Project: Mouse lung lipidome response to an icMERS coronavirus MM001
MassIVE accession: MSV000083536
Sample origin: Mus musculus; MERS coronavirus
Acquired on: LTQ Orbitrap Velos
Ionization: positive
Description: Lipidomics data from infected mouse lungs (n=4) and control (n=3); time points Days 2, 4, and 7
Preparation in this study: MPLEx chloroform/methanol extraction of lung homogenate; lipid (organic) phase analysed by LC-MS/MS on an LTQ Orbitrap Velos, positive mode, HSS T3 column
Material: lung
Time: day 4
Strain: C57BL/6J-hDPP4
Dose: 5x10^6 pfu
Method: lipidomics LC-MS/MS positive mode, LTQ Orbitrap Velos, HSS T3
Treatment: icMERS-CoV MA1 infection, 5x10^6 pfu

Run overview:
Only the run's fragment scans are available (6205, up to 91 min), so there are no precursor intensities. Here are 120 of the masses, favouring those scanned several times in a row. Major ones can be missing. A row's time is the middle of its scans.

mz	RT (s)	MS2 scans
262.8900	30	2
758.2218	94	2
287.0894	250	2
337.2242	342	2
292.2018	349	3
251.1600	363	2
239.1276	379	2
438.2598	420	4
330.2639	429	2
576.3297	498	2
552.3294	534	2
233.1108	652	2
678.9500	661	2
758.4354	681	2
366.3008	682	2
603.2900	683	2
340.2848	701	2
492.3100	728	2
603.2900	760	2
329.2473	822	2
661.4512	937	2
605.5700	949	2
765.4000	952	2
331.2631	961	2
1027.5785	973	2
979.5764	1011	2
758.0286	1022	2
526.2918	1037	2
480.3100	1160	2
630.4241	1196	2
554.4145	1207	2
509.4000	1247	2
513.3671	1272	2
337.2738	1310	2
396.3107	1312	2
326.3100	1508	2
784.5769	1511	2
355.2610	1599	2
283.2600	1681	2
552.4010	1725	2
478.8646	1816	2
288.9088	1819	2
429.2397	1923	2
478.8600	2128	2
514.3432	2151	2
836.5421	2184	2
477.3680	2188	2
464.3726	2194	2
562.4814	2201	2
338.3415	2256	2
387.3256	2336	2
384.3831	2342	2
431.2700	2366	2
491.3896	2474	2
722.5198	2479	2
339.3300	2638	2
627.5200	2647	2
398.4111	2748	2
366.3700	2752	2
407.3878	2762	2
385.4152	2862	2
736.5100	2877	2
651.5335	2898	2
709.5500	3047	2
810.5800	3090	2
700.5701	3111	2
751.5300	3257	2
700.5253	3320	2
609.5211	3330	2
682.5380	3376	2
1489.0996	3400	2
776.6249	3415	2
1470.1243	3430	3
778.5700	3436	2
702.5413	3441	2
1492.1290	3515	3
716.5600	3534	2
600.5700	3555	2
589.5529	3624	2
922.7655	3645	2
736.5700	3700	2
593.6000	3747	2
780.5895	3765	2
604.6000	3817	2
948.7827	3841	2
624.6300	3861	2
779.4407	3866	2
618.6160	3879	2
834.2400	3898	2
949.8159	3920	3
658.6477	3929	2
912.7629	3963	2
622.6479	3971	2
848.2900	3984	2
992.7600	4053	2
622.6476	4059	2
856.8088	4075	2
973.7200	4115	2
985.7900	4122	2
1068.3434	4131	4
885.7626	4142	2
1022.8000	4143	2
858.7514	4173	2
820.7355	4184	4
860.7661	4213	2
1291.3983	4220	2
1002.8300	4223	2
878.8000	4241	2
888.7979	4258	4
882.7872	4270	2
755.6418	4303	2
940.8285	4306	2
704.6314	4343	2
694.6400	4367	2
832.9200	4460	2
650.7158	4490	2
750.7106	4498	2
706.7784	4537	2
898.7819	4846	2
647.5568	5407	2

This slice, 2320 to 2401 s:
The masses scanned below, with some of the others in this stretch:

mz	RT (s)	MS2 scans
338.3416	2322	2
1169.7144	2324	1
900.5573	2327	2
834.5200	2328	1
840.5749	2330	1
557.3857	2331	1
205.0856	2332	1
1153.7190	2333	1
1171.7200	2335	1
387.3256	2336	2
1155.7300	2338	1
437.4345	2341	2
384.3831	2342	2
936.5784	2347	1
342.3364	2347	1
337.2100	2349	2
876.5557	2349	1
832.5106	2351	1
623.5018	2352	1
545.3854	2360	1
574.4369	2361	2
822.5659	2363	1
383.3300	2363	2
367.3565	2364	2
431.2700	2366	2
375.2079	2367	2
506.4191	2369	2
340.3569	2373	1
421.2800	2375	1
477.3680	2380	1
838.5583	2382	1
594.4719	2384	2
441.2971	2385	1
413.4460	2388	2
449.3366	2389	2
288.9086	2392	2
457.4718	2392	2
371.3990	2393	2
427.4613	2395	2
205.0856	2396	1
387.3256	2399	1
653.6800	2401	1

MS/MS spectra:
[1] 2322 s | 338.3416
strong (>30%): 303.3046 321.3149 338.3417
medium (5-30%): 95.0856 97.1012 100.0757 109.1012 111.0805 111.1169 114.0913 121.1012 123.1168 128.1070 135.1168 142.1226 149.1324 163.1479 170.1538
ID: Likely formula C22H43NO ([M+H]+, ion C22H44NO+). Class: Fatty Acyls.
Peak formulas, by exact mass:
  95.0856: C7H11+
  97.1012: C7H13+
  100.0757: C5H10NO+
  109.1012: C8H13+
  111.0805: C7H11O+
  111.1169: C8H15+
  114.0913: C6H12NO+
  121.1012: C9H13+
  123.1168: C9H15+
  128.1070: C7H14NO+
  135.1168: C10H15+
  142.1226: C8H16NO+
  149.1324: C11H17+
  163.1479: C12H19+
  170.1538: C10H20NO+
  303.3046: C22H39+
  321.3149: C22H41O+
  338.3417: C22H44NO+ precursor

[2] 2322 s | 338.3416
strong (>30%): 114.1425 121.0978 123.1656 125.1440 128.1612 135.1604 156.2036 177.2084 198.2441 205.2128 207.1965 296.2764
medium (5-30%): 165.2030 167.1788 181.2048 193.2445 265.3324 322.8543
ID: Ion formula C22H44NO+; adduct and structure open. A better scan would help confirm this. Some main peaks are unassigned, so the spectrum may be mixed.

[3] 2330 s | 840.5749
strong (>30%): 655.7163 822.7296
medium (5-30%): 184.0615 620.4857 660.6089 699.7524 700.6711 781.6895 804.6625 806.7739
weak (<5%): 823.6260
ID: Best ion formula, uncertain: C46H83NO10P+. Some main peaks are unassigned, so the spectrum may be mixed.

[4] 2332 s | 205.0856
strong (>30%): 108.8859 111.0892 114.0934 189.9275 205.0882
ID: Best ion formula, uncertain: C12H13O3+.

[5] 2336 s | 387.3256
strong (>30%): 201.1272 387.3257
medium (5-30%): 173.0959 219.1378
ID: Best ion formula, uncertain: C26H43O2+.
Peak formulas, by exact mass:
  173.0959: C12H13O+
  201.1272: C14H17O+
  219.1378: C14H19O2+
  387.3257: C26H43O2+ precursor

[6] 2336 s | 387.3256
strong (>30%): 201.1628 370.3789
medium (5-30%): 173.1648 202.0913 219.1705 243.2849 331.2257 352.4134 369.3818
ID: Best ion formula, uncertain: C26H43O2+.
Peak formulas, by exact mass:
  201.1628: C15H21+

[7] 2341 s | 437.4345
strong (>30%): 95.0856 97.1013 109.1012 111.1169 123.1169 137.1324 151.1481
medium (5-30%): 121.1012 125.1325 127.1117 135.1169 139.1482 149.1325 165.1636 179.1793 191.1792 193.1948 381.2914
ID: Likely formula C29H56O2 ([M+H]+, ion C29H57O2+).
Peak formulas, by exact mass:
  95.0856: C7H11+
  97.1013: C7H13+
  109.1012: C8H13+
  111.1169: C8H15+
  121.1012: C9H13+
  123.1169: C9H15+
  125.1325: C9H17+
  127.1117: C8H15O+
  135.1169: C10H15+
  137.1324: C10H17+
  139.1482: C10H19+
  149.1325: C11H17+
  151.1481: C11H19+
  165.1636: C12H21+
  179.1793: C13H23+
  191.1792: C14H23+
  193.1948: C14H25+

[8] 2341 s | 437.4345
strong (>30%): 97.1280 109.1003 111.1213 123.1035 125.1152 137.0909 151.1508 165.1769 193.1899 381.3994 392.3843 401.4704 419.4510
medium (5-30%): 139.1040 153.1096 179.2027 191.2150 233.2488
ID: Ion formula C29H57O2+; adduct and structure open. A better scan would help confirm this. Some main peaks are unassigned, so the spectrum may be mixed.

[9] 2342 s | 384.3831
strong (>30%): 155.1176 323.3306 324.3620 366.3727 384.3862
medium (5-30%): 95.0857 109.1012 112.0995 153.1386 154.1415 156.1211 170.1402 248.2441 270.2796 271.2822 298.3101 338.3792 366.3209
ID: Ion formula C24H50NO2+; adduct and structure open.
Peak formulas, by exact mass:
  95.0857: C7H11+
  109.1012: C8H13+
  270.2796: C17H36NO+
  298.3101: C19H40NO+
  323.3306: C22H43O+
  324.3620: C22H46N+
  338.3792: C23H48N+
  366.3727: C24H48NO+
  384.3862: C24H50NO2+ precursor

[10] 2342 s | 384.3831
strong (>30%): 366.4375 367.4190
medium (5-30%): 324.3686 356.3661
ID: Ion formula C24H50NO2+; adduct and structure open. Some main peaks are unassigned, so the spectrum may be mixed.

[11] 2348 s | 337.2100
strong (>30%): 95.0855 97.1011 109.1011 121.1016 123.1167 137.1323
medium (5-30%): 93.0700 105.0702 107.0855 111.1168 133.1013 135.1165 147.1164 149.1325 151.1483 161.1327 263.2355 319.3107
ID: Candidate ion formulas, none certain: C18H29N2O4+, score 0.15. Small ions: 161.1327 C12H17+, 151.1483 C11H19+, 149.1325 C11H17+, 147.1164 C11H15+, 137.1323 C10H17+, 135.1165 C10H15+, 133.1013 C10H13+, 123.1167 C9H15+, 121.1016 C9H13+, 111.1168 C8H15+, 109.1011 C8H13+, 107.0855 C8H11+, 105.0702 C8H9+, 97.1011 C7H13+, 95.0855 C7H11+, 93.0700 C7H9+.

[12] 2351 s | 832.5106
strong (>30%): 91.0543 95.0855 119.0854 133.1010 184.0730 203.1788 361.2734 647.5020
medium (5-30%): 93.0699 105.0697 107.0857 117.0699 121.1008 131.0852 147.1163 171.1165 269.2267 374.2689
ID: PS 40:8, C46H74NO10P, [M+H]+; phosphatidylserine by its class-specific fragments.
Peak formulas, by exact mass:
  91.0543: C7H7+
  93.0699: C7H9+
  95.0855: C7H11+
  105.0697: C8H9+
  107.0857: C8H11+
  117.0699: C9H9+
  119.0854: C9H11+
  121.1008: C9H13+
  131.0852: C10H11+
  133.1010: C10H13+
  147.1163: C11H15+
  171.1165: C13H15+
  203.1788: C15H23+
  269.2267: C20H29+
  361.2734: C23H37O3+
  374.2689: C23H36NO3+

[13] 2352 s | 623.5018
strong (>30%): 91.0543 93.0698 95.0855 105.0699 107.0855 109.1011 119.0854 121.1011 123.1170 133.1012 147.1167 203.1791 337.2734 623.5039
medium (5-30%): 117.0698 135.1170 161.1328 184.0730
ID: Likely formula C41H68O5 ([M+H-H2O]+, ion C41H67O4+). Class: Glycerolipids.
Peak formulas, by exact mass:
  91.0543: C7H7+
  93.0698: C7H9+
  95.0855: C7H11+
  105.0699: C8H9+
  107.0855: C8H11+
  109.1011: C8H13+
  117.0698: C9H9+
  119.0854: C9H11+
  121.1011: C9H13+
  123.1170: C9H15+
  133.1012: C10H13+
  135.1170: C10H15+
  147.1167: C11H15+
  161.1328: C12H17+
  203.1791: C15H23+
  337.2734: C21H37O3+
  623.5039: C41H67O4+ precursor

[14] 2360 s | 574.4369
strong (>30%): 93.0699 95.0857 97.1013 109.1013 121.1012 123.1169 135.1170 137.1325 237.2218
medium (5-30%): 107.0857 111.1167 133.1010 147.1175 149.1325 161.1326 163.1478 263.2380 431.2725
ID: Small ions: 163.1478 C12H19+, 161.1326 C12H17+, 149.1325 C11H17+, 147.1175 C11H15+, 137.1325 C10H17+, 135.1170 C10H15+, 133.1010 C10H13+, 123.1169 C9H15+, 121.1012 C9H13+, 111.1167 C8H15+, 109.1013 C8H13+, 107.0857 C8H11+, 97.1013 C7H13+, 95.0857 C7H11+, 93.0699 C7H9+.

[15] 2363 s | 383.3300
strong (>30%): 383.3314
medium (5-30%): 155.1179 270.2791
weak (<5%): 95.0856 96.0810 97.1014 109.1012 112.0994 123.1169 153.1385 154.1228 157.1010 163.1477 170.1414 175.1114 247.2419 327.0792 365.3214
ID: Losses from the precursor: H2O to 365.3214. Small ions: 163.1477 C12H19+, 157.1010 C12H13+, 153.1385 C9H17N2+, 123.1169 C9H15+, 109.1012 C8H13+, 97.1014 C7H13+, 96.0810 C6H10N+, 95.0856 C7H11+.

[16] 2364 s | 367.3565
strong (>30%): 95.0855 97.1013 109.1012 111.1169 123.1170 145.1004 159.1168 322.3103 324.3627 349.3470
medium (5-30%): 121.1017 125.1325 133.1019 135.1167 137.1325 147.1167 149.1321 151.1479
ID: Likely formula C24H46O2 ([M+H]+, ion C24H47O2+).
Peak formulas, by exact mass:
  95.0855: C7H11+
  97.1013: C7H13+
  109.1012: C8H13+
  111.1169: C8H15+
  121.1017: C9H13+
  123.1170: C9H15+
  125.1325: C9H17+
  133.1019: C10H13+
  135.1167: C10H15+
  137.1325: C10H17+
  147.1167: C11H15+
  149.1321: C11H17+
  151.1479: C11H19+
  349.3470: C24H45O+

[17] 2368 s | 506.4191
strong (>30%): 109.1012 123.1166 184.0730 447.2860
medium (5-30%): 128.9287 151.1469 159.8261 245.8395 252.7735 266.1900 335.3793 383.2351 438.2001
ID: Small ions: 123.1166 C9H15+, 109.1012 C8H13+.

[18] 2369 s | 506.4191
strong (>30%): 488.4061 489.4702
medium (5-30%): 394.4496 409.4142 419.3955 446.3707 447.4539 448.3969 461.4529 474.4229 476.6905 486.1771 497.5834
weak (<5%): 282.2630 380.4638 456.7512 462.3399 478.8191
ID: Best ion formula, uncertain: C31H56NO4+.

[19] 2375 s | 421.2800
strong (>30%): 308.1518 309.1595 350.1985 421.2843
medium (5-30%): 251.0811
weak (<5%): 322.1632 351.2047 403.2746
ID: Likely formula C27H36N2O2 ([M+H]+, ion C27H37N2O2+). Class: Anthracenes.
Structure candidates for C27H36N2O2 [M+H]+, most likely first:
  CCCCCCCCNc1ccc(NCCCCC)c2c1C(=O)c1ccccc1C2=O (in silico) 16%
  CCCCC(CC)CNc1ccc(NCCC(C)C)c2c1C(=O)c1ccccc1C2=O 12%
  not listed 72%
Peak formulas, by exact mass:
  251.0811: C15H11N2O2+
  308.1518: C19H20N2O2+•
  309.1595: C19H21N2O2+
  350.1985: C22H26N2O2+•
  403.2746: C27H35N2O+
  421.2843: C27H37N2O2+ precursor

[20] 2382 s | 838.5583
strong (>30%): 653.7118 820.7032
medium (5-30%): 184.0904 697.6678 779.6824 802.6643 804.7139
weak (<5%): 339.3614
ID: Best ion formula, uncertain: C46H81NO10P+. Some main peaks are unassigned, so the spectrum may be mixed.

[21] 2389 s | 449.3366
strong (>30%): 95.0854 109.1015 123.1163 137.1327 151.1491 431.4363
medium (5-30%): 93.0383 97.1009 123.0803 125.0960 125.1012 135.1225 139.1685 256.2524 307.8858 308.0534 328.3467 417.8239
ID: Small ions: 151.1491 C11H19+, 137.1327 C10H17+, 123.1163 C9H15+, 109.1015 C8H13+, 97.1009 C7H13+, 95.0854 C7H11+.

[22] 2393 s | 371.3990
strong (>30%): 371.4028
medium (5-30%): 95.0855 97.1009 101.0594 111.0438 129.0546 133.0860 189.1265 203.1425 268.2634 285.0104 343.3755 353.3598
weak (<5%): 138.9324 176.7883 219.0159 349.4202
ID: Small ions: 97.1009 C7H13+, 95.0855 C7H11+.

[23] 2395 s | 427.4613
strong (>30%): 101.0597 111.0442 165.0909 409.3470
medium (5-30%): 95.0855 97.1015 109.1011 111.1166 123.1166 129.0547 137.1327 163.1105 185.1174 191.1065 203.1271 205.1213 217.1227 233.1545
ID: Small ions: 137.1327 C10H17+, 123.1166 C9H15+, 111.1166 C8H15+, 109.1011 C8H13+, 97.1015 C7H13+, 95.0855 C7H11+.

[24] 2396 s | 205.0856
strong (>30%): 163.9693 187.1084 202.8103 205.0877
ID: Best ion formula, uncertain: C12H13O3+.

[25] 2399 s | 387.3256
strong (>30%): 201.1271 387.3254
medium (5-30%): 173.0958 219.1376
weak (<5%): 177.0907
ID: Best ion formula, uncertain: C26H43O2+.
Peak formulas, by exact mass:
  173.0958: C12H13O+
  177.0907: C11H13O2+
  201.1271: C14H17O+
  219.1376: C14H19O2+
  387.3254: C26H43O2+ precursor

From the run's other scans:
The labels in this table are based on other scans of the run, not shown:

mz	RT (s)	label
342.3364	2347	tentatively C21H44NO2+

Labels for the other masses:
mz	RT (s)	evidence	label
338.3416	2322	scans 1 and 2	probably C22H43NO [M+H]+
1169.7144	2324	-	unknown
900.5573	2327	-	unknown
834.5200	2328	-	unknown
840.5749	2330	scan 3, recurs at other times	tentatively C46H83NO10P+ (the spectrum may be mixed) (perhaps background, or a peak's tail)
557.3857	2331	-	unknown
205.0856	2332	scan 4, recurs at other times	tentatively C12H13O3+ (perhaps background, or a peak's tail)
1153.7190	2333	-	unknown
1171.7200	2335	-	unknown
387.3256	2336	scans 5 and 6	tentatively C26H43O2+
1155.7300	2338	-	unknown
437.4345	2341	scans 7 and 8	probably C29H56O2 [M+H]+
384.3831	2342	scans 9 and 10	C24H50NO2+
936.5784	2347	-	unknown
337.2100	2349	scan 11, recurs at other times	unknown (perhaps background, or a peak's tail)
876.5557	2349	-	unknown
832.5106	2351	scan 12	PS 40:8, C46H74NO10P [M+H]+
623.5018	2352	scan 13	probably C41H68O5 [M+H-H2O]+
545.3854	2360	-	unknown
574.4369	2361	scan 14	unknown
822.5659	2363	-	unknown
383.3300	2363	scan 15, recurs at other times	unknown (perhaps background, or a peak's tail)
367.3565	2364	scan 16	probably C24H46O2 [M+H]+
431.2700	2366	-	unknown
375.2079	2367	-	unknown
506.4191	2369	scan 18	tentatively C31H56NO4+
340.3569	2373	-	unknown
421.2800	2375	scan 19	probably C27H36N2O2 [M+H]+
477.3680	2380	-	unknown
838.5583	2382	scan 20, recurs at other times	tentatively C46H81NO10P+ (the spectrum may be mixed) (perhaps background, or a peak's tail)
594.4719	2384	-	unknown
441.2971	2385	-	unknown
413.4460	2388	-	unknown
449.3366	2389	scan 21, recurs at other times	unknown (perhaps background, or a peak's tail)
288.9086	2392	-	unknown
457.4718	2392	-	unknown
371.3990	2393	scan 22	unknown
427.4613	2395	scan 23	unknown
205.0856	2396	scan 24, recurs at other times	tentatively C12H13O3+ (perhaps background, or a peak's tail)
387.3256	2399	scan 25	tentatively C26H43O2+
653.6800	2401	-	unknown